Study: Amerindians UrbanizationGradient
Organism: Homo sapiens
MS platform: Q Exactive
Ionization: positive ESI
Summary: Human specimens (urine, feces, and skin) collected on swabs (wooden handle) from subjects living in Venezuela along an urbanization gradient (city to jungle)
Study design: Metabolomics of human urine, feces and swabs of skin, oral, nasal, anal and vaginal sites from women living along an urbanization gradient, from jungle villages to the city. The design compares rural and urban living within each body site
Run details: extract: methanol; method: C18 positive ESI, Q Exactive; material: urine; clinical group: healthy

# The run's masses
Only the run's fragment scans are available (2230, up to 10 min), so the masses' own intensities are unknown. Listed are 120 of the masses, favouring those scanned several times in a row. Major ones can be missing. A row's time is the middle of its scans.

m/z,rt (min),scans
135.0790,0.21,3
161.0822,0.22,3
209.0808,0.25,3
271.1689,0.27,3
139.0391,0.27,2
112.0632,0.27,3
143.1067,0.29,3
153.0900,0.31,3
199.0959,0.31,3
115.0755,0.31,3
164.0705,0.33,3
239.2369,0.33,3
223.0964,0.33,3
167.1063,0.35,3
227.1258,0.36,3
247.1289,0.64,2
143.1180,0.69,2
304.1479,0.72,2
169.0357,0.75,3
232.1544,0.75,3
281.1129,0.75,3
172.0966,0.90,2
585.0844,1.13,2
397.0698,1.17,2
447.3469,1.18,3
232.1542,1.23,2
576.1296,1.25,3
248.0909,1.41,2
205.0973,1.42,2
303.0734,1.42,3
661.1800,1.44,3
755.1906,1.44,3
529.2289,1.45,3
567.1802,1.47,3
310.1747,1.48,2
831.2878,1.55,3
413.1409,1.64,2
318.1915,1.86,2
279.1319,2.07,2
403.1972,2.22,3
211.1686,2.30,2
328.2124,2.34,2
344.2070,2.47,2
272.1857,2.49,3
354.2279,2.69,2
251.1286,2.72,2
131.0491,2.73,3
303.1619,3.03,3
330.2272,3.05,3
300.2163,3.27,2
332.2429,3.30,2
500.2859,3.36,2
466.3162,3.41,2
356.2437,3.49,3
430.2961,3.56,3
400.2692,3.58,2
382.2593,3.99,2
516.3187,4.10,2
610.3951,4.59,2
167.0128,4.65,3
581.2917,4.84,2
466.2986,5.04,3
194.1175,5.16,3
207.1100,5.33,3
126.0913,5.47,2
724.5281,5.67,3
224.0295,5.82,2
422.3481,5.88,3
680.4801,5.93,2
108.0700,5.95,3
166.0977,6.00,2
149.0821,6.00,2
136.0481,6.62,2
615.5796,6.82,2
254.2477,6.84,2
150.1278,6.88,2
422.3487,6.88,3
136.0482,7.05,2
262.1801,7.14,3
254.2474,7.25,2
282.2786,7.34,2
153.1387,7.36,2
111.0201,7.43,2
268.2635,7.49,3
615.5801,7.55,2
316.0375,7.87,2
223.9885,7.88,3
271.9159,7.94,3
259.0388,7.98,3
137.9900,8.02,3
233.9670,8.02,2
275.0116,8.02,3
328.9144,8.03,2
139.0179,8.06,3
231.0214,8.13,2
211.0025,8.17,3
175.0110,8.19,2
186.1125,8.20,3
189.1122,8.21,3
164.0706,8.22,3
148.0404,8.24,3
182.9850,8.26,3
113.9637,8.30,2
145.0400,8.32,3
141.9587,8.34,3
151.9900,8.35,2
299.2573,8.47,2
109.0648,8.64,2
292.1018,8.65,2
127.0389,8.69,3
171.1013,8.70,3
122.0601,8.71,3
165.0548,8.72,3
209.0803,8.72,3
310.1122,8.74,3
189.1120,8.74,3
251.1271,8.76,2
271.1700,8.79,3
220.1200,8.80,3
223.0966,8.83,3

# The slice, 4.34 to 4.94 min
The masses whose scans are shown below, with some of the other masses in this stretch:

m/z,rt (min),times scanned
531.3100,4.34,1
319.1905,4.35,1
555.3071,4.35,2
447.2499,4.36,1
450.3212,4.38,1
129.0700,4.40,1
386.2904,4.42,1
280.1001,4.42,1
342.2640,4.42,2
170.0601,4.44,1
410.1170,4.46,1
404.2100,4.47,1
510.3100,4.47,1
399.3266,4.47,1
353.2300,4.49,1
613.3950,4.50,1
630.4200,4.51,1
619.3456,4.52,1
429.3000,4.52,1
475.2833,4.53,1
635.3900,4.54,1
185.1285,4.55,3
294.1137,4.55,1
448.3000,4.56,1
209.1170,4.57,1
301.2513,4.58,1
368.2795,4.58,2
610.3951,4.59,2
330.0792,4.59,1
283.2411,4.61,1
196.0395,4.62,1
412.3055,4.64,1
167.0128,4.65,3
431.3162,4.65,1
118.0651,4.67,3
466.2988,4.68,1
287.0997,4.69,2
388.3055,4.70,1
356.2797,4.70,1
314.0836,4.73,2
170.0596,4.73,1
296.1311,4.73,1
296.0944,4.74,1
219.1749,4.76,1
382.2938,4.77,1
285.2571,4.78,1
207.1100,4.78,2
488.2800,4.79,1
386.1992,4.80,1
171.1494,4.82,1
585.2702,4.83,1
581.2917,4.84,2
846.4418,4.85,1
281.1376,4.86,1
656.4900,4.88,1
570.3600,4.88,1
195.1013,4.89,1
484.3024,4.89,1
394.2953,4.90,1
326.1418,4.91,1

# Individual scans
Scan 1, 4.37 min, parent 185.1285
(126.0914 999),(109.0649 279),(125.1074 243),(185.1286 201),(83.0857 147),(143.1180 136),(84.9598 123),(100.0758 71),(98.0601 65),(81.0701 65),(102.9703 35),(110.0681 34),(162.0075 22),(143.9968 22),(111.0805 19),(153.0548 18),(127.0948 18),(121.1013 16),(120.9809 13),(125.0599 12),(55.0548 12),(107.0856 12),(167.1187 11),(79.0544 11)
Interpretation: Ion formula probably C9H17N2O2+.
Annotated peaks:
81.0701 C6H9+
83.0857 C6H11+
98.0601 C5H8NO+ loss of C4H9NO
100.0758 C5H10NO+ loss of C4H7NO
109.0649 C7H9O+ loss of C2H8N2O
125.1074 C7H13N2+ loss of C2H4O2
126.0914 C7H12NO+ loss of C2H5NO
143.1180 C7H15N2O+ loss of C2H2O
185.1286 C9H17N2O2+ precursor

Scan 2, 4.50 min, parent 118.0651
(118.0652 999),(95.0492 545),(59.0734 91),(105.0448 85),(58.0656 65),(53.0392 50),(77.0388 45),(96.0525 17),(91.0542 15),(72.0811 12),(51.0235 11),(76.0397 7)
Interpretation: Ion formula probably C8H8N+.

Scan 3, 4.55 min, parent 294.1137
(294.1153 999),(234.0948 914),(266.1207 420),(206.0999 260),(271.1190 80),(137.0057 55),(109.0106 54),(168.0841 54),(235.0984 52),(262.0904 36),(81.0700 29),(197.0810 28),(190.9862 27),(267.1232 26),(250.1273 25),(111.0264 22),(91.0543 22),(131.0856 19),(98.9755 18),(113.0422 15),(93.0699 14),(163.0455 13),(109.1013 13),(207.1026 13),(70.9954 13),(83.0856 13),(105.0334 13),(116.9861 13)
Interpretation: C15H20NO3S+; most likely C15H19NO3S as [M+H]+. No structure assigned.
Annotated peaks:
109.0106 C6H5S+
137.0057 C7H5OS+
168.0841 C9H14NS+
206.0999 C12H16NS+ loss of C3H4O3
234.0948 C13H16NOS+ loss of C2H4O2
266.1207 C14H20NO2S+ loss of CO
294.1153 C15H20NO3S+ precursor

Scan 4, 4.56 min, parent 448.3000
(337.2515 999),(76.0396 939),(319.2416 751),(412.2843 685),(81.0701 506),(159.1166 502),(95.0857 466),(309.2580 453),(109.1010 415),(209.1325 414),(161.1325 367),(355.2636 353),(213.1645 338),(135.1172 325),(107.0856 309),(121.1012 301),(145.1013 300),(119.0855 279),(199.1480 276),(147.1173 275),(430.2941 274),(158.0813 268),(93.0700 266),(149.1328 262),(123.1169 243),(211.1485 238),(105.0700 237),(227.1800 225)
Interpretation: By mass alone: 161.1325 C12H17+, 159.1166 C12H15+, 158.0813 C7H12NO3+, 149.1328 C11H17+, 147.1173 C11H15+, 145.1013 C11H13+, 135.1172 C10H15+, 123.1169 C9H15+, 121.1012 C9H13+, 119.0855 C9H11+, 109.1010 C8H13+, 107.0856 C8H11+, 105.0700 C8H9+, 95.0857 C7H11+, 93.0700 C7H9+, 81.0701 C6H9+, 76.0396 C2H6NO2+.

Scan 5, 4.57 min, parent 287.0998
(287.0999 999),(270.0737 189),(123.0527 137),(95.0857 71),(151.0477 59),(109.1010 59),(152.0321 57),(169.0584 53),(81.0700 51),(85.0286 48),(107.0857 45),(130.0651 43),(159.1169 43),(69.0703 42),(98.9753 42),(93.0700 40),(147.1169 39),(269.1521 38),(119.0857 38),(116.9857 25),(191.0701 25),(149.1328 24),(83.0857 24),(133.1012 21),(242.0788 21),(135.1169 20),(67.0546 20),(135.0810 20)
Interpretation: [M+Na]+ of C13H16N2O4, probably Phenylacetylglutamine, NC(=O)CCC(NC(=O)Cc1ccccc1)C(=O)O. Likely class: Carboxylic acids and derivatives.
Chance of each structure for C13H16N2O4 [M+Na]+:
0.80 Phenylacetylglutamine, NC(=O)CCC(NC(=O)Cc1ccccc1)C(=O)O
0.20 not listed
Annotated peaks:
67.0546 C5H7+
69.0703 C5H9+
81.0700 C6H9+
83.0857 C6H11+
85.0286 C4H5O2+
93.0700 C7H9+ (piece *Cc1ccccc1)
95.0857 C7H11+
107.0857 C8H11+
109.1010 C8H13+
119.0857 C9H11+
123.0527 C4H8N2NaO+
130.0651 C9H8N+
133.1012 C10H13+
135.0810 C9H11O+
135.1169 C10H15+
147.1169 C11H15+
151.0477 C5H8N2NaO2+
152.0321 C5H7NNaO3+
159.1169 C12H15+
169.0584 C5H10N2NaO3+
191.0701 C11H11O3+ loss of C2H5N2NaO
242.0788 C12H13NNaO3+ loss of CH3NO
270.0737 C13H13NNaO4+ loss of NH3
287.0999 C13H16N2NaO4+ precursor

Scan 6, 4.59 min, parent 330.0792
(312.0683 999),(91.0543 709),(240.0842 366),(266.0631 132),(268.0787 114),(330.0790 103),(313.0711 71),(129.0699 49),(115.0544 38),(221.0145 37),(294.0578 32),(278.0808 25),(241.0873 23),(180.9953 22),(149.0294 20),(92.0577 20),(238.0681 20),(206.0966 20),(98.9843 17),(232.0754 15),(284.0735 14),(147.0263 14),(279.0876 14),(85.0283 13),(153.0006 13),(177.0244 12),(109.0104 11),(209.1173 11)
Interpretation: C17H16NO4S+; most likely C17H15NO4S as [M+H]+. No structure assigned.
Annotated peaks:
91.0543 C7H7+
129.0699 C10H9+
240.0842 C15H14NS+ loss of C2H2O4
266.0631 C16H12NOS+ loss of CH2O2 + H2O
268.0787 C16H14NOS+ loss of CH2O3
312.0683 C17H14NO3S+ loss of H2O
330.0790 C17H16NO4S+ precursor

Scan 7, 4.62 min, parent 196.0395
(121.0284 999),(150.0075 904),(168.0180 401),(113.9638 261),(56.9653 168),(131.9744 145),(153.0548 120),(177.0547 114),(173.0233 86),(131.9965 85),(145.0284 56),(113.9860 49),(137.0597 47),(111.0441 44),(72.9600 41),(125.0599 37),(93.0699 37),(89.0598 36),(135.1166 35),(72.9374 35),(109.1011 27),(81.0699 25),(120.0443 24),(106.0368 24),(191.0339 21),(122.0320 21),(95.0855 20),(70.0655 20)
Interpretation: Reads as calcium adduct ion (CaC6H10N3O2+).

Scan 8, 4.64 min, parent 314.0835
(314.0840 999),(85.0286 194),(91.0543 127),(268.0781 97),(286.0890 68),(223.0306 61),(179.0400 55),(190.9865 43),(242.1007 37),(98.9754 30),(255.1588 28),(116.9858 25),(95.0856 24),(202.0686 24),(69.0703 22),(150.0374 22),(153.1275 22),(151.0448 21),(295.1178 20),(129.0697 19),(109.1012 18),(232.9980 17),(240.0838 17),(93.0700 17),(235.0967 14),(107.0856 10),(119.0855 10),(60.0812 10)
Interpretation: Losses from the precursor: CO to 286.0890, CH2O2 to 268.0781. By mass alone: 129.0697 C10H9+, 119.0855 C9H11+, 109.1012 C8H13+, 107.0856 C8H11+, 95.0856 C7H11+, 93.0700 C7H9+, 91.0543 C7H7+, 85.0286 C4H5O2+, 69.0703 C5H9+, 60.0812 C3H10N+. Often a marker: 91.0543 (benzyl or tropylium), 85.0286 (the acylcarnitine marker); isomers are possible. Formula candidates: C17H16NO3S+, score 0.31; C11H17NNaO8+, score 0.09.

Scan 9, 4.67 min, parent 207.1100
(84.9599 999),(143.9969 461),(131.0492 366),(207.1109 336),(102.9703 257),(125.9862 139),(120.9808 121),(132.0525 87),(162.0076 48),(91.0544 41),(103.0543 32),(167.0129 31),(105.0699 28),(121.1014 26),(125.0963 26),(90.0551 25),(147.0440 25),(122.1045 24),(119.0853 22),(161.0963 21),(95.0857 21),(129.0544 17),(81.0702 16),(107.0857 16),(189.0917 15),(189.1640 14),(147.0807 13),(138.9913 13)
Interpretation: Ion formula probably C9H16N2NaO2+. This ion alone may not settle the call. Some main peaks are unassigned, so the spectrum may be mixed.

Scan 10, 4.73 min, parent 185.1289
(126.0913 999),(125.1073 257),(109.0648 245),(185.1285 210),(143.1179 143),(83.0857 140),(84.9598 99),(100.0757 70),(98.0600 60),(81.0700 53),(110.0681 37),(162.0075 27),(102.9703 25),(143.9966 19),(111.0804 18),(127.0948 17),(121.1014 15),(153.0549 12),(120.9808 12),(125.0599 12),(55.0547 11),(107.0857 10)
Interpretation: C9H17N2O2+; most likely C9H16N2O2 as [M+H]+. No structure assigned.
Chance of each structure for C9H16N2O2 [M+H]+:
0.34 N-[3-(2-oxopyrrolidin-1-yl)propyl]acetamide, CC(=O)NCCCN1CCCC1=O
0.66 not listed
Annotated peaks:
81.0700 C6H9+
83.0857 C6H11+
98.0600 C5H8NO+ loss of C4H9NO
100.0757 C5H10NO+ loss of C4H7NO
109.0648 C7H9O+ loss of C2H8N2O
125.1073 C7H13N2+ loss of C2H4O2
126.0913 C7H12NO+ loss of C2H5NO
143.1179 C7H15N2O+ loss of C2H2O
185.1285 C9H17N2O2+ precursor

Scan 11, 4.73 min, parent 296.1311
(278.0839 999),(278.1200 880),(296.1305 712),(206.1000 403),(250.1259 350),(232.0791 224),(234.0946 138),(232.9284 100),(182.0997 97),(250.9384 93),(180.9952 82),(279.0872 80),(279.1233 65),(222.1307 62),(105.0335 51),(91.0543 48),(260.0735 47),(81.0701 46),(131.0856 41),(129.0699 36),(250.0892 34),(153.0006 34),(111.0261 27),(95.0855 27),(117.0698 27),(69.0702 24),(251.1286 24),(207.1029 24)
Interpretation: Ion formula probably C15H22NO3S+.
Annotated peaks:
81.0701 C6H9+
91.0543 C7H7+
105.0335 C7H5O+
131.0856 C10H11+
180.9952 C8H5O3S+
182.0997 C10H16NS+
206.1000 C12H16NS+ loss of C3H6O3
222.1307 C13H20NS+ loss of C2H2O3
232.0791 C13H14NOS+
234.0946 C13H16NOS+ loss of C2H6O2
250.1259 C14H20NOS+ loss of CH2O2
278.1200 C15H20NO2S+ loss of H2O
296.1305 C15H22NO3S+ precursor

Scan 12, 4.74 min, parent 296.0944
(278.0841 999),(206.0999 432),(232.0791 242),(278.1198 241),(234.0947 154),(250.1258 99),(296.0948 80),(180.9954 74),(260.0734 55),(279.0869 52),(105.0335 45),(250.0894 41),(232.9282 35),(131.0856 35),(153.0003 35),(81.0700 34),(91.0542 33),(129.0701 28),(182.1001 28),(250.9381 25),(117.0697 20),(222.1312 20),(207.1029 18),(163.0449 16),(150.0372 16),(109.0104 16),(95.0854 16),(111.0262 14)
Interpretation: Losses from the precursor: H2O to 278.0841, CH2O2 + H2O to 232.0791. Formula candidates: C14H18NO4S+, score 0.82. The first would be C14H17NO4S as [M+H]+. Under C14H18NO4S+: peaks explained: 278.0841 C14H16NO3S+, 260.0734 C14H14NO2S+, 250.0894 C13H16NO2S+, 234.0947 C13H16NOS+, 232.0791 C13H14NOS+, 206.0999 C12H16NS+, 180.9954 C8H5O3S+, 105.0335 C7H5O+.

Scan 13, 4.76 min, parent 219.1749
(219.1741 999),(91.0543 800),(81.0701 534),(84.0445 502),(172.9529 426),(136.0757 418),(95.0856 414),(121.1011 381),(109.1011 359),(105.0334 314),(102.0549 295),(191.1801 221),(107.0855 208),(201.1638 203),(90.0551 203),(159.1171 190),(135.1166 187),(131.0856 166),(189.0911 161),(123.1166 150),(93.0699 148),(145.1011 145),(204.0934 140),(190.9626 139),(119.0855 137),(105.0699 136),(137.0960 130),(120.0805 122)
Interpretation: Losses from the precursor: H2O to 201.1638, CO to 191.1801. By mass alone: 159.1171 C12H15+, 145.1011 C11H13+, 135.1166 C10H15+, 131.0856 C10H11+, 123.1166 C9H15+, 121.1011 C9H13+, 119.0855 C9H11+, 109.1011 C8H13+, 107.0855 C8H11+, 105.0699 C8H9+, 95.0856 C7H11+, 93.0699 C7H9+, 91.0543 C7H7+, 81.0701 C6H9+. Often a marker: 91.0543 (benzyl or tropylium); isomers are possible.

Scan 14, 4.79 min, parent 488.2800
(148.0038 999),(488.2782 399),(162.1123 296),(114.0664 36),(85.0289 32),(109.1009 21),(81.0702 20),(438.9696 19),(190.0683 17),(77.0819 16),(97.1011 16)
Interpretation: The ion is C26H43NNaO4S+. This ion alone may not settle the call.
Annotated peaks:
162.1123 C7H16NO3+
488.2782 C26H43NNaO4S+ precursor

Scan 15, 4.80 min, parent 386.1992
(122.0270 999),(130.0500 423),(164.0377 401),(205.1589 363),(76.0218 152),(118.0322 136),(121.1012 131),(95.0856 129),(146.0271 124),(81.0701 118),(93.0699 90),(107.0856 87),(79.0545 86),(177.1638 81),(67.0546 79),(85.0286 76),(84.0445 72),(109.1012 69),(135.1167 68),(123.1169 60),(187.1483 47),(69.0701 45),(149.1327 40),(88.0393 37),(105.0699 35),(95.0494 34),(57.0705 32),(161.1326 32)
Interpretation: C19H32NO5S+; most likely C19H31NO5S as [M+H]+. No structure assigned.
Annotated peaks:
67.0546 C5H7+
69.0701 C5H9+
76.0218 C2H6NS+
79.0545 C6H7+
81.0701 C6H9+
84.0445 C4H6NO+
85.0286 C4H5O2+
93.0699 C7H9+
95.0856 C7H11+
107.0856 C8H11+
109.1012 C8H13+
118.0322 C4H8NOS+
121.1012 C9H13+
122.0270 C3H8NO2S+
123.1169 C9H15+
130.0500 C5H8NO3+
135.1167 C10H15+
146.0271 C5H8NO2S+
149.1327 C11H17+
164.0377 C5H10NO3S+
177.1638 C13H21+
187.1483 C14H19+
205.1589 C14H21O+

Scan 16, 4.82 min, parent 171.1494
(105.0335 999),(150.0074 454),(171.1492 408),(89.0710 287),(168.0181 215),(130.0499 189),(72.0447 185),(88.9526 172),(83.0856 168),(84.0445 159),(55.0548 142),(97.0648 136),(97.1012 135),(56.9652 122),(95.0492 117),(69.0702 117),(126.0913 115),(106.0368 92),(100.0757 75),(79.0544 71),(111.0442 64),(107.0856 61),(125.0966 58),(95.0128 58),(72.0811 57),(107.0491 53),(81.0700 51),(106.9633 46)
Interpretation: The ion is C9H19N2O+. A better scan would help confirm this. Some main peaks are unassigned, so the spectrum may be mixed.

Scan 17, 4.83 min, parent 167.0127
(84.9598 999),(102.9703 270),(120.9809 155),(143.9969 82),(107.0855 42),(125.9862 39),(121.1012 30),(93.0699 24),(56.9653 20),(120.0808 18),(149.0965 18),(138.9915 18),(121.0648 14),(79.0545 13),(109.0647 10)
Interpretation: Reads as inorganic or metal-containing ion.

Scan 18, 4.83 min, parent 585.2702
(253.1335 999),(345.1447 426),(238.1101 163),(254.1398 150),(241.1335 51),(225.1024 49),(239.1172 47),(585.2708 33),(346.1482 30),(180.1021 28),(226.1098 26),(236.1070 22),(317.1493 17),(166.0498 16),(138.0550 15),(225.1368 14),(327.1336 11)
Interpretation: C33H37N4O6+; most likely C33H36N4O6 as [M+H]+. No structure assigned. Likely class: Tetrapyrroles and derivatives.
Chance of each structure for C33H36N4O6 [M+H]+:
0.07 C=CC1=C(C)C(=Cc2[nH]c(Cc3[nH]c(C=C4NC(=O)C(C)=C4CCC(=O)O)c(CCC(=O)O)c3C)c(C)c2C=C)NC1=O
0.06 C=CC1=C(C)C(=O)NC1=Cc1[nH]c(Cc2[nH]c(C=C3NC(=O)C(C)=C3CCC(=O)O)c(CCC(=O)O)c2C)c(C)c1C=C
0.05 C=CC1=C(C)C(=O)NC1=Cc1[nH]c(Cc2[nH]c(C=C3NC(=O)C(C)=C3CCC(=O)O)c(CCC(=O)O)c2C)c(C=C)c1C
0.82 not listed
Annotated peaks:
225.1024 C14H13N2O+
238.1101 C15H14N2O+•
239.1172 C15H15N2O+
241.1335 C15H17N2O+
253.1335 C16H17N2O+
345.1447 C18H21N2O5+
585.2708 C33H37N4O6+ precursor

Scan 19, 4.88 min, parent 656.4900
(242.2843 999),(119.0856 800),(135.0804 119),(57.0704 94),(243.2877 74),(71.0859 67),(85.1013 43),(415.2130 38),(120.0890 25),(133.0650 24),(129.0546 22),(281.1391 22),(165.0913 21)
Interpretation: By mass alone: 119.0856 C9H11+, 71.0859 C5H11+, 57.0704 C4H9+. Formula candidates: C40H66NO6+, score 0.37; C37H70NO6S+, score 0.12.

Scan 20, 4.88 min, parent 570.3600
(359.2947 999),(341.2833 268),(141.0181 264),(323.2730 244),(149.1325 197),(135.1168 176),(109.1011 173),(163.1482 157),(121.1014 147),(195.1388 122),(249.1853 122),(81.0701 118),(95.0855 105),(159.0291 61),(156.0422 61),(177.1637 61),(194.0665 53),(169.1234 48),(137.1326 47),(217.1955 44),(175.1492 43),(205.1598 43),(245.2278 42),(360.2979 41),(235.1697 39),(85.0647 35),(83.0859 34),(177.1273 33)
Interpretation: By mass alone: 163.1482 C12H19+, 149.1325 C11H17+, 135.1168 C10H15+, 121.1014 C9H13+, 109.1011 C8H13+, 95.0855 C7H11+, 81.0701 C6H9+.

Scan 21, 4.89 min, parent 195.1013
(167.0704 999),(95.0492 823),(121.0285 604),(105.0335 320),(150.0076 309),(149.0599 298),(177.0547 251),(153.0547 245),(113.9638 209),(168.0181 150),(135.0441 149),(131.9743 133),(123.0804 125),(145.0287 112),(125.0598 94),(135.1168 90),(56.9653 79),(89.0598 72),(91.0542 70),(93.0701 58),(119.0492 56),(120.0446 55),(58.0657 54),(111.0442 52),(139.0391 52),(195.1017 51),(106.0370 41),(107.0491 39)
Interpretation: C11H15O3+; most likely C11H14O3 as [M+H]+. No structure assigned.
Chance of each structure for C11H14O3 [M+H]+:
0.07 Butyl paraben, CCCCOC(=O)c1ccc(O)cc1
0.06 Ethyl 4-ethoxybenzoate, CCOC(=O)c1ccc(OCC)cc1
0.03 ethyl 3-ethoxybenzoate, CCOC(=O)c1cccc(OCC)c1
0.84 not listed
Annotated peaks:
91.0542 C7H7+
93.0701 C7H9+
95.0492 C6H7O+
105.0335 C7H5O+ loss of C4H10O2
111.0442 C6H7O2+ loss of C5H8O
119.0492 C8H7O+ loss of C3H8O2
121.0285 C7H5O2+ loss of C4H10O
123.0804 C8H11O+ loss of C3H4O2
125.0598 C7H9O2+ loss of C4H6O
135.0441 C8H7O2+ loss of C3H8O
139.0391 C7H7O3+ loss of C4H8
149.0599 C9H9O2+ loss of C2H6O
153.0547 C8H9O3+ loss of C3H6
167.0704 C9H11O3+ loss of C2H4
195.1017 C11H15O3+ precursor

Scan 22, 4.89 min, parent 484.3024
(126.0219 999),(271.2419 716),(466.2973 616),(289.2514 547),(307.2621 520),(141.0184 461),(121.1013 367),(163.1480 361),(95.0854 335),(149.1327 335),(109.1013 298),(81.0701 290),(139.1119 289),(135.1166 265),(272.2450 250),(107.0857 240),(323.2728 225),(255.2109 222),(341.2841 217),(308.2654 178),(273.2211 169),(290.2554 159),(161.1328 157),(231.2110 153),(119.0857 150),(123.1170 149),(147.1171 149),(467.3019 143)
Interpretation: Ion formula probably C27H43NNaO5+. This ion alone may not settle the call.
Annotated peaks:
81.0701 C6H9+
95.0854 C7H11+
107.0857 C8H11+
109.1013 C8H13+
119.0857 C9H11+
121.1013 C9H13+
123.1170 C9H15+
135.1166 C10H15+
139.1119 C9H15O+
141.0184 C6H5O4+
147.1171 C11H15+
149.1327 C11H17+
161.1328 C12H17+
163.1480 C12H19+
231.2110 C17H27+
255.2109 C19H27+
271.2419 C20H31+
273.2211 C19H29O+
341.2841 C24H37O+

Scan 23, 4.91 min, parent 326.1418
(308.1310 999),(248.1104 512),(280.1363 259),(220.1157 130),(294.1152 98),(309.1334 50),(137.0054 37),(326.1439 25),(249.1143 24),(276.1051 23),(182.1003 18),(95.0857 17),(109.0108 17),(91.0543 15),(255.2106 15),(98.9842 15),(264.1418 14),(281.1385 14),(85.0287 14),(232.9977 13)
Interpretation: C16H24NO4S+; most likely C16H23NO4S as [M+H]+. No structure assigned.
Annotated peaks:
220.1157 C13H18NS+
248.1104 C14H18NOS+ loss of C2H6O3
280.1363 C15H22NO2S+ loss of CH2O2
294.1152 C15H20NO3S+ loss of CH4O
308.1310 C16H22NO3S+ loss of H2O
326.1439 C16H24NO4S+ precursor

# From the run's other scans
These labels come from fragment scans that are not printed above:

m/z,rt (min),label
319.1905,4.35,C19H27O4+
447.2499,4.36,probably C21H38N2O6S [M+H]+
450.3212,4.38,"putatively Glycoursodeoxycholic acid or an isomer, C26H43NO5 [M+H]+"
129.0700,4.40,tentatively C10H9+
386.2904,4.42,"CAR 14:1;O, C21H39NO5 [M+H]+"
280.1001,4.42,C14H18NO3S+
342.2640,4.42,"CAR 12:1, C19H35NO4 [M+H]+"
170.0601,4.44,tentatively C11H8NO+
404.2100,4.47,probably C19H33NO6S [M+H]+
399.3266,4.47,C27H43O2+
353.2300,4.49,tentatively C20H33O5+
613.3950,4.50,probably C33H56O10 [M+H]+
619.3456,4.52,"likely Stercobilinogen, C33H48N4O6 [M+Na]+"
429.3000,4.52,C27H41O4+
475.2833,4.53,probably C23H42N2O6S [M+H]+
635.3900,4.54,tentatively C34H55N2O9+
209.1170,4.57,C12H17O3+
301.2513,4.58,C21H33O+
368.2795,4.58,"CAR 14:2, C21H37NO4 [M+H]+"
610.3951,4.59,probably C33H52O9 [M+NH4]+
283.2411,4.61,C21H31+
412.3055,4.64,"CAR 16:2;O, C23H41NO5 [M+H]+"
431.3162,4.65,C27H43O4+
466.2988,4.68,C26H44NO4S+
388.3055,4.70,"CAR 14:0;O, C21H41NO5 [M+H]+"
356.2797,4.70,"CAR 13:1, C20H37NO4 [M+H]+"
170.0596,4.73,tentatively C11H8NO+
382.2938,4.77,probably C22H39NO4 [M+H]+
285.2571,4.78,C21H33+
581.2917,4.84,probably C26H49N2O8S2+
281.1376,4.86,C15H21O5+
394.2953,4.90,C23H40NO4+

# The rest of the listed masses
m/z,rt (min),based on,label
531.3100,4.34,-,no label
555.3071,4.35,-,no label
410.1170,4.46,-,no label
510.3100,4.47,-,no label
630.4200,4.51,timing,probably [M+NH4]+ of the molecule that gives 613.3950 (C33H56O10)
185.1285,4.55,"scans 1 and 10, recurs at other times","probably C9H16N2O2 [M+H]+ (perhaps background, or a peak's tail)"
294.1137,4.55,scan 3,probably C15H19NO3S [M+H]+
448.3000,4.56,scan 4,no label
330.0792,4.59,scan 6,probably C17H15NO4S [M+H]+
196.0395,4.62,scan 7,probably a calcium adduct ion
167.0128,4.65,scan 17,probably an inorganic or metal-containing ion
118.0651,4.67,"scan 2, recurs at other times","tentatively C8H8N+ (perhaps background, or a peak's tail)"
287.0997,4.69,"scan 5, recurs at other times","likely Phenylacetylglutamine, C13H16N2O4 [M+Na]+ (perhaps background, or a peak's tail)"
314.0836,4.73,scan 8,no label
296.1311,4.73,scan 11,tentatively C15H22NO3S+
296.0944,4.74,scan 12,no label
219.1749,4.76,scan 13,no label
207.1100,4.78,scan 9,tentatively C9H16N2NaO2+ (the spectrum may be mixed)
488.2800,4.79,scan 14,probably C26H43NNaO4S+
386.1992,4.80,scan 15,probably C19H31NO5S [M+H]+
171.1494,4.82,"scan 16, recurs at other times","probably C9H19N2O+ (the spectrum may be mixed) (perhaps background, or a peak's tail)"
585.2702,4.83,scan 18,probably C33H36N4O6 [M+H]+
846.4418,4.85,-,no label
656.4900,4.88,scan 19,no label
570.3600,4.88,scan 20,no label
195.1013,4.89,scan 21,probably C11H14O3 [M+H]+
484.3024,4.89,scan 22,tentatively C27H43NNaO5+
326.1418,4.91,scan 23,probably C16H23NO4S [M+H]+

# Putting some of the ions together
- At 4.50 min, 2 masses probably come from one molecule, C33H56O10: 613.3950 [M+H]+ and 630.4200 [M+NH4]+.